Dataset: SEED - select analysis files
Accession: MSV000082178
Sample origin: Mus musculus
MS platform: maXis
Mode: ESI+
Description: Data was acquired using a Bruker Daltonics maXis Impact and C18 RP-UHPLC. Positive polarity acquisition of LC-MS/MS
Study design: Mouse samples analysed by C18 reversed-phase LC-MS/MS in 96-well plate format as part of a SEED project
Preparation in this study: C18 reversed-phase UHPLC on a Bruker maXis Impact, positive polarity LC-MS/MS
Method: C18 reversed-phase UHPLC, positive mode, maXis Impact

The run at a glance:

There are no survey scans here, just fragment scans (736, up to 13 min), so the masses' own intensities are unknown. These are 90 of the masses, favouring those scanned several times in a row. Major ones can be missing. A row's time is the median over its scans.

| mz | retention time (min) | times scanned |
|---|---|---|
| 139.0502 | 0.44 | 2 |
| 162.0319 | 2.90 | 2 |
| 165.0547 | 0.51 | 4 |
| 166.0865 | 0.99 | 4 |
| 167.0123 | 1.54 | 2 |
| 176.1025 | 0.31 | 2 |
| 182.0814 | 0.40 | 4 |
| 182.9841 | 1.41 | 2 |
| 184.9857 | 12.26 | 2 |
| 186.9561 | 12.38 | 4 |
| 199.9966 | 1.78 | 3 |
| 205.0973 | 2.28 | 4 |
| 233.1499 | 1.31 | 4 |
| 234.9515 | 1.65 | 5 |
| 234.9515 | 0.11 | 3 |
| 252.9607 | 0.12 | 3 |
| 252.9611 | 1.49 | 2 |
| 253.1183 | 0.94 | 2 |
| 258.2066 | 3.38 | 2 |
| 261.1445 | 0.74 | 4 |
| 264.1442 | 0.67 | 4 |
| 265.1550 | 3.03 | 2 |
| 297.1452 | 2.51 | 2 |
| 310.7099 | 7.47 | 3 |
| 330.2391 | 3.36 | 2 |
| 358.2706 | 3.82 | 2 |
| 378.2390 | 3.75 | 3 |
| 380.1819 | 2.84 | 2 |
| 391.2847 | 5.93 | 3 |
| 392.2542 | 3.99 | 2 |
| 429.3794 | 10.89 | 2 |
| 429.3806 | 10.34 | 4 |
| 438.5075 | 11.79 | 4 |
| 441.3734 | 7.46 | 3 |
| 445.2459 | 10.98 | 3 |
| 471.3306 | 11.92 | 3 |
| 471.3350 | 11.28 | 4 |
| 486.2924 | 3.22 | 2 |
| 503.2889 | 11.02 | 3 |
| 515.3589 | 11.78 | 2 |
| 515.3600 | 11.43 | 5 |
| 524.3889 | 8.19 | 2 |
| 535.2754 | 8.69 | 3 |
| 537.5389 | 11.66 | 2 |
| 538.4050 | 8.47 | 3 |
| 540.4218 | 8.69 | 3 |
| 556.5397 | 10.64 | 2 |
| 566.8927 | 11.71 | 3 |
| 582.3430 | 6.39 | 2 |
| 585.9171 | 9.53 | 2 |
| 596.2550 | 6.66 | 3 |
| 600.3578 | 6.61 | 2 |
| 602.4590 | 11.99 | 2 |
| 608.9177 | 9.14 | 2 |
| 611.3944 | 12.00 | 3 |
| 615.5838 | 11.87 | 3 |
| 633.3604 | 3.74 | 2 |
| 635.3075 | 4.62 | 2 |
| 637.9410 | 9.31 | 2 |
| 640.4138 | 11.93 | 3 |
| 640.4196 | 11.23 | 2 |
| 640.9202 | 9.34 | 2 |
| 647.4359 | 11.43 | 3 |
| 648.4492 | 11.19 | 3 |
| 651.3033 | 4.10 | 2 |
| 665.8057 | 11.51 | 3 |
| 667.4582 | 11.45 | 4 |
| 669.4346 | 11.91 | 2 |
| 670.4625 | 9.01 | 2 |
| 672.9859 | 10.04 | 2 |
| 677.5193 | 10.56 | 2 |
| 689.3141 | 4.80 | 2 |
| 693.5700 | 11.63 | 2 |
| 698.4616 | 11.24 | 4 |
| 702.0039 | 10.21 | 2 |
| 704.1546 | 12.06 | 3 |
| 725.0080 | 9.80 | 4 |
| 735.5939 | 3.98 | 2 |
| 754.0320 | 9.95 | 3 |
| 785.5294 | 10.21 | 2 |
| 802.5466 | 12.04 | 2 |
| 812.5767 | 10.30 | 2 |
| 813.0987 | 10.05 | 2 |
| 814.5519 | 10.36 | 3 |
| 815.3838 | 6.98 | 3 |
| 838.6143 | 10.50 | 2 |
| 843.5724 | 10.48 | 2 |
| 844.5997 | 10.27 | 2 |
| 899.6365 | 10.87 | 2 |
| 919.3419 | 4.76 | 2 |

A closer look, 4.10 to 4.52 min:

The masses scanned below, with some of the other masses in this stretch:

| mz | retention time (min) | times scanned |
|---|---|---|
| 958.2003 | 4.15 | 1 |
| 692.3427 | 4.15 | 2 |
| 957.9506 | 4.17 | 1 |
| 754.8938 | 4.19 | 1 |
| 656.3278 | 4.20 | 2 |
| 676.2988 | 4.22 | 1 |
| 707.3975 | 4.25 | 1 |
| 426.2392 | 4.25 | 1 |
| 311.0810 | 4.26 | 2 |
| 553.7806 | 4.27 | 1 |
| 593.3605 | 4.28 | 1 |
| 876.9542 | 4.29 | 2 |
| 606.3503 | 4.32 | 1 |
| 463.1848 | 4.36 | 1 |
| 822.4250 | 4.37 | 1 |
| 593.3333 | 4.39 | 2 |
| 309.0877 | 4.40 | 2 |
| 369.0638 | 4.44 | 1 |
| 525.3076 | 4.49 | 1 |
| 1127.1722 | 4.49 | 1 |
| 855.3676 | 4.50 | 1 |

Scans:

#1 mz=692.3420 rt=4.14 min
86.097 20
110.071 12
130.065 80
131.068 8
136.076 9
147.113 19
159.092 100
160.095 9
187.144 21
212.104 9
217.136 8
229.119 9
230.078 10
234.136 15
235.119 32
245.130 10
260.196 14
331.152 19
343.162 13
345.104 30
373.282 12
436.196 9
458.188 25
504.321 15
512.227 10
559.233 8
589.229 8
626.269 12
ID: Small ions: 159.092 C10H11N2+, 147.113 C6H15N2O2+, 136.076 C8H10NO+, 130.065 C9H8N+, 110.071 C5H8N3+, 86.097 C5H12N+.

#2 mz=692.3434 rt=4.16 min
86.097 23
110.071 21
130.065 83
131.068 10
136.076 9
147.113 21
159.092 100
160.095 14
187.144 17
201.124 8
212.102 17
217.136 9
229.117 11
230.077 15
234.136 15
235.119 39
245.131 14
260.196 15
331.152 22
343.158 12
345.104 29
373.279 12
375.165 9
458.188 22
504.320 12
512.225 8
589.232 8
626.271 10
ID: Small ions: 159.092 C10H11N2+, 147.113 C6H15N2O2+, 136.076 C8H10NO+, 130.065 C9H8N+, 110.071 C5H8N3+, 86.097 C5H12N+.

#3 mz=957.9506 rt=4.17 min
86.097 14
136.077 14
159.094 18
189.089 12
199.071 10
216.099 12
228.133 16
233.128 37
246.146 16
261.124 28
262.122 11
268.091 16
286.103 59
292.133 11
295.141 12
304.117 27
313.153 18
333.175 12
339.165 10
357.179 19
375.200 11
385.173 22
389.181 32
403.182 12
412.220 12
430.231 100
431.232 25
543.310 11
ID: Small ions: 86.097 C5H12N+.

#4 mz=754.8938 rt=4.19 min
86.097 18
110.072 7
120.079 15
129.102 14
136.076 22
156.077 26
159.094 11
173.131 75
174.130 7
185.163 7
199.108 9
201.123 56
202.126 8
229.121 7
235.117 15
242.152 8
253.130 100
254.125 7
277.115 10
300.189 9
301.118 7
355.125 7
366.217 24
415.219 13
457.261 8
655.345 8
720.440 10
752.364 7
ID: Small ions: 156.077 C6H10N3O2+, 129.102 C6H13N2O+, 86.097 C5H12N+.

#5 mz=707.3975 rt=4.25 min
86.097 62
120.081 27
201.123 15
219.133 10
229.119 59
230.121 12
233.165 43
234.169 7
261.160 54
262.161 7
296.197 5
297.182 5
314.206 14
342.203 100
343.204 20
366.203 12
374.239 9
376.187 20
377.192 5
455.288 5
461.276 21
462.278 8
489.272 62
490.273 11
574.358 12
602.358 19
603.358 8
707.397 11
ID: Ion C34H55N6O10+, likely [M+H]+ of C34H54N6O10; structure open. (p = 0.88).
Assigned peaks: 707.397 C34H55N6O10+ precursor; 574.358 C29H52NO10+; 489.272 C25H37N4O6+; 376.187 C19H26N3O5+; 374.239 C16H32N5O5+; 366.203 C18H28N3O5+; 342.203 C16H28N3O5+; 314.206 C13H26N6O3+•; 297.182 C16H21N6+; 296.197 C15H26N3O3+; 261.160 C15H21N2O2+; 233.165 C14H21N2O+; 201.123 C9H17N2O3+; 120.081 C8H10N+; 86.097 C5H12N+

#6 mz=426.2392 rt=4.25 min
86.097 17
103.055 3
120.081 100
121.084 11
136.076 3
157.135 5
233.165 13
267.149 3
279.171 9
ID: Ion C24H32N3O4+, likely [M+H]+ of C24H31N3O4; structure open. (p = 0.98).
Candidates for C24H31N3O4 [M+H]+, with the chance of each: Phe-Leu-Phe, CC(C)CC(NC(=O)C(N)Cc1ccccc1)C(=O)NC(Cc1ccccc1)C(=O)O: 25%; Leu-Phe-Phe, CC(C)CC(N)C(=O)NC(Cc1ccccc1)C(=O)NC(Cc1ccccc1)C(=O)O: 14%; Phe-Phe-Leu, CC(C)CC(NC(=O)C(Cc1ccccc1)NC(=O)C(N)Cc1ccccc1)C(=O)O: 4%; Phe-Ile-Phe, CCC(C)C(NC(=O)C(N)Cc1ccccc1)C(=O)NC(Cc1ccccc1)C(=O)O: 3%; other: 54%
Assigned peaks: 279.171 C15H23N2O3+; 233.165 C14H21N2O+; 120.081 C8H10N+; 86.097 C5H12N+

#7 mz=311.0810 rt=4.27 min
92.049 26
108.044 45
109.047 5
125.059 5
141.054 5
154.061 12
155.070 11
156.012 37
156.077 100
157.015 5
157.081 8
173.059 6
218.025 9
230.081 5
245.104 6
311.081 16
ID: [M+H]+ of C12H14N4O4S, probably Sulfadimethoxine, COc1cc(NS(=O)(=O)c2ccc(N)cc2)nc(OC)n1. (p = 0.79).
Candidates for C12H14N4O4S [M+H]+, with the chance of each: Sulfadimethoxine, COc1cc(NS(=O)(=O)c2ccc(N)cc2)nc(OC)n1: 79%; sulphamoprine, COc1cc(OC)nc(NS(=O)(=O)c2ccc(N)cc2)n1: 9%; Sulfadoxine, COc1ncnc(NS(=O)(=O)c2ccc(N)cc2)c1OC: 5%; other: 7%
Assigned peaks: 311.081 C12H15N4O4S+ precursor; 245.104 C12H13N4O2+; 156.077 C6H10N3O2+ (piece *Nc1cc(OC)nc(OC)n1); 156.012 C6H6NO2S+ (piece *S(=O)(=O)c1ccc(N)cc1); 155.070 C8H11O3+; 154.061 C6H8N3O2+ (piece *Nc1cc(OC)nc(OC)n1); 141.054 C7H9O3+; 108.044 C6H6NO+; 92.049 C6H6N+ (piece *c1ccc(N)cc1)

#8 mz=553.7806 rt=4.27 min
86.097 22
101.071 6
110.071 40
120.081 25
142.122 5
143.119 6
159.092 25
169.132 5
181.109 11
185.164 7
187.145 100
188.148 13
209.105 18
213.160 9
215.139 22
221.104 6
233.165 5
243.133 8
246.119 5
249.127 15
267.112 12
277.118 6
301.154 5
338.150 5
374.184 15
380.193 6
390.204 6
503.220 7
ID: Small ions: 120.081 C8H10N+, 110.071 C5H8N3+, 101.071 C4H9N2O+, 86.097 C5H12N+.

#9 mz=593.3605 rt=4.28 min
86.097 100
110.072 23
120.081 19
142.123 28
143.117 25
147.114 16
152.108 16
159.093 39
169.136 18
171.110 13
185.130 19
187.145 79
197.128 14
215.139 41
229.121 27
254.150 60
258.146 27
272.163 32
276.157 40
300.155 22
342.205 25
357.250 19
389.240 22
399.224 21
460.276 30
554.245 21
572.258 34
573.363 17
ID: Small ions: 143.117 C7H15N2O+, 142.123 C8H16NO+, 120.081 C8H10N+, 86.097 C5H12N+.

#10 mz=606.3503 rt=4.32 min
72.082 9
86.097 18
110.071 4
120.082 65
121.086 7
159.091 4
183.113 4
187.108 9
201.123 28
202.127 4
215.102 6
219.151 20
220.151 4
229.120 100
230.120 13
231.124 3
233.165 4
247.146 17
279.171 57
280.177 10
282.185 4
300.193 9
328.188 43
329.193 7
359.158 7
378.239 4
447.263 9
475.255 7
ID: Ion C30H48N5O8+, likely [M+H]+ of C30H47N5O8; structure open. (p = 0.98).
Assigned peaks: 475.255 C24H35N4O6+; 279.171 C15H23N2O3+; 233.165 C14H21N2O+; 215.102 C9H15N2O4+; 201.123 C9H17N2O3+; 187.108 C8H15N2O3+; 159.091 C10H11N2+; 120.082 C8H10N+; 86.097 C5H12N+; 72.082 C4H10N+

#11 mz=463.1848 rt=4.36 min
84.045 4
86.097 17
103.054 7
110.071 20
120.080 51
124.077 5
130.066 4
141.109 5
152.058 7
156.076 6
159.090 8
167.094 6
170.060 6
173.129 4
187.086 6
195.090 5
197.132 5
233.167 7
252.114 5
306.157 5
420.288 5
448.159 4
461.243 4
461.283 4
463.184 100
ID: [M+Na]+ of C24H28N2O6, probably Diferuloyl putrescine, COc1cc(C=CC(=O)NCCCCNC(=O)C=Cc2ccc(O)c(OC)c2)ccc1O. This ion alone may not settle the call. (p = 0.88).
Assigned peaks: 463.184 C24H28N2NaO6+ precursor; 197.132 C15H17+; 195.090 C11H12N2Na+; 187.086 C11H11N2O+; 173.129 C8H17N2O2+; 170.060 C11H8NO+; 167.094 C9H13NO2+•; 159.090 C8H12N2Na+; 152.058 C7H8N2O2+•; 130.066 C9H8N+; 120.080 C8H10N+; 103.054 C8H7+; 86.097 C5H12N+; 84.045 C4H6NO+

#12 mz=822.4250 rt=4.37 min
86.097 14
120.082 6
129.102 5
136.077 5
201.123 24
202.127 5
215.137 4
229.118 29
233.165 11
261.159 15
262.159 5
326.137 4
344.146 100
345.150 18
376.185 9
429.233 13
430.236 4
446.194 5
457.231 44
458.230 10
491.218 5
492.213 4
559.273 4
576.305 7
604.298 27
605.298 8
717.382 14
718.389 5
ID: Ion C38H60N7O13+, likely [M+H]+ of C38H59N7O13; structure open. (p = 0.77).
Assigned peaks: 717.382 C35H53N6O10+; 559.273 C23H39N6O10+; 492.213 C15H34N5O13+; 446.194 C23H24N7O3+; 262.159 C19H20N+; 261.159 C15H21N2O2+; 233.165 C14H21N2O+; 229.118 C10H17N2O4+; 201.123 C9H17N2O3+; 129.102 C6H13N2O+; 86.097 C5H12N+

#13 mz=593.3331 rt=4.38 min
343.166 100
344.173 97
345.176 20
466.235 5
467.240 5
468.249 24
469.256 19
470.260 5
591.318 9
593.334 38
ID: Ion C33H45N4O6+, likely [M+H]+ of C33H44N4O6; structure open. (p = 0.88).
Candidates for C33H44N4O6 [M+H]+, with the chance of each: CCC1=C(C)C(=O)NC1CC1=NC(=Cc2[nH]c(CC3NC(=O)C(CC)C3C)c(C)c2CCC(=O)O)C(CCC(=O)O)=C1C (in silico): 12%; CCC=C(C)C(Cc1[nH]c(C=C2N=C(CC3NC(=O)C(C)=C3CC)C(C)=C2CCC(=O)O)c(CCC(=O)O)c1C)NC=O: 4%; other: 84%
Assigned peaks: 593.334 C33H45N4O6+ precursor; 469.256 C26H35N3O5+•; 468.249 C26H34N3O5+; 466.235 C26H32N3O5+; 344.173 C19H24N2O4+•; 343.166 C19H23N2O4+

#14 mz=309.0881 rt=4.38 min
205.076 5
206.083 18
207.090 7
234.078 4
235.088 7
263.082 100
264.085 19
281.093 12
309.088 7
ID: [M+H]+ of C17H12N2O4, probably Flazin, O=C(O)c1cc2c([nH]c3ccccc32)c(-c2ccc(CO)o2)n1. (p = 0.81).
Candidates for C17H12N2O4 [M+H]+, with the chance of each: Flazin, O=C(O)c1cc2c([nH]c3ccccc32)c(-c2ccc(CO)o2)n1: 81%; other: 19%
Assigned peaks: 309.088 C17H13N2O4+ precursor; 281.093 C16H13N2O3+; 263.082 C16H11N2O2+; 206.083 C14H10N2+•; 205.076 C14H9N2+

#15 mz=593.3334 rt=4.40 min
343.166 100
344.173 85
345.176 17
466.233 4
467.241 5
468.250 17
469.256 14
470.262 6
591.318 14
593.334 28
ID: Ion C33H45N4O6+, likely [M+H]+ of C33H44N4O6; structure open. (p = 0.88).
Candidates for C33H44N4O6 [M+H]+, with the chance of each: CCC1=C(C)C(=O)NC1CC1=NC(=Cc2[nH]c(CC3NC(=O)C(CC)C3C)c(C)c2CCC(=O)O)C(CCC(=O)O)=C1C (in silico): 12%; CCC=C(C)C(Cc1[nH]c(C=C2N=C(CC3NC(=O)C(C)=C3CC)C(C)=C2CCC(=O)O)c(CCC(=O)O)c1C)NC=O: 4%; other: 84%
Assigned peaks: 593.334 C33H45N4O6+ precursor; 469.256 C26H35N3O5+•; 468.250 C26H34N3O5+; 466.233 C26H32N3O5+; 344.173 C19H24N2O4+•; 343.166 C19H23N2O4+

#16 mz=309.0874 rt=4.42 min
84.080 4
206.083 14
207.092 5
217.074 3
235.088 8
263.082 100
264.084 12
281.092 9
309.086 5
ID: [M+H]+ of C17H12N2O4, probably Flazin, O=C(O)c1cc2c([nH]c3ccccc32)c(-c2ccc(CO)o2)n1. (p = 0.81). Likely class: Harmala alkaloids.
Candidates for C17H12N2O4 [M+H]+, with the chance of each: Flazin, O=C(O)c1cc2c([nH]c3ccccc32)c(-c2ccc(CO)o2)n1: 81%; other: 19%
Assigned peaks: 309.086 C17H13N2O4+ precursor; 281.092 C16H13N2O3+; 263.082 C16H11N2O2+; 207.092 C14H11N2+; 206.083 C14H10N2+•

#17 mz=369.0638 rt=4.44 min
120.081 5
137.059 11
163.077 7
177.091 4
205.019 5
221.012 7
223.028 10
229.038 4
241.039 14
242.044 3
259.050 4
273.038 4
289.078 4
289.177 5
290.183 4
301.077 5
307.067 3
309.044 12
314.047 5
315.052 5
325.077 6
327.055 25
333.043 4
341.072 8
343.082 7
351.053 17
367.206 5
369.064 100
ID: Tentative composition C19H14ClN2O4+.

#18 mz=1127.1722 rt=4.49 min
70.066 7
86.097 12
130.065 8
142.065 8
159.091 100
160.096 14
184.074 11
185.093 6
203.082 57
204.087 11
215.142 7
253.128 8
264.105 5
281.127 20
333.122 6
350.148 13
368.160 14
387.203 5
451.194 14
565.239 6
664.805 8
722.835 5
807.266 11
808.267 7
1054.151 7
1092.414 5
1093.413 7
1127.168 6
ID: Small ions: 159.091 C10H11N2+, 142.065 C10H8N+, 130.065 C9H8N+, 70.066 C4H8N+.

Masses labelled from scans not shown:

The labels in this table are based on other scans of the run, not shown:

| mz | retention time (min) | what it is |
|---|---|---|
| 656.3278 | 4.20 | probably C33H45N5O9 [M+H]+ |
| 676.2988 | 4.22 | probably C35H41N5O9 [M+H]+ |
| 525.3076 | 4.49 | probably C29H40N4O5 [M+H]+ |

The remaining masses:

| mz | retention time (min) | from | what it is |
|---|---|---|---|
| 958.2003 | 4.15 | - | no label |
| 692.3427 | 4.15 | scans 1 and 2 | no label |
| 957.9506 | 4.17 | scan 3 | no label |
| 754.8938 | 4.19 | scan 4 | no label |
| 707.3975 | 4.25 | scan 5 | probably C34H54N6O10 [M+H]+ |
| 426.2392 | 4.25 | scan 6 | probably C24H31N3O4 [M+H]+ |
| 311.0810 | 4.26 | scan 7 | likely Sulfadimethoxine, C12H14N4O4S [M+H]+, often an added standard |
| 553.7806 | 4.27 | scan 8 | no label |
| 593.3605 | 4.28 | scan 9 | no label |
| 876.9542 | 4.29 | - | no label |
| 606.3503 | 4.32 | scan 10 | probably C30H47N5O8 [M+H]+ |
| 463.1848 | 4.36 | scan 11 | likely Diferuloyl putrescine, C24H28N2O6 [M+Na]+ |
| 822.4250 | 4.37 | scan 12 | probably C38H59N7O13 [M+H]+ |
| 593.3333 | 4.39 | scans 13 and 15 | probably C33H44N4O6 [M+H]+ |
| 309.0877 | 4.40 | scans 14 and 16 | likely Flazin, C17H12N2O4 [M+H]+ |
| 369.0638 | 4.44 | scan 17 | tentatively C19H14ClN2O4+ |
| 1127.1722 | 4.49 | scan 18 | no label |
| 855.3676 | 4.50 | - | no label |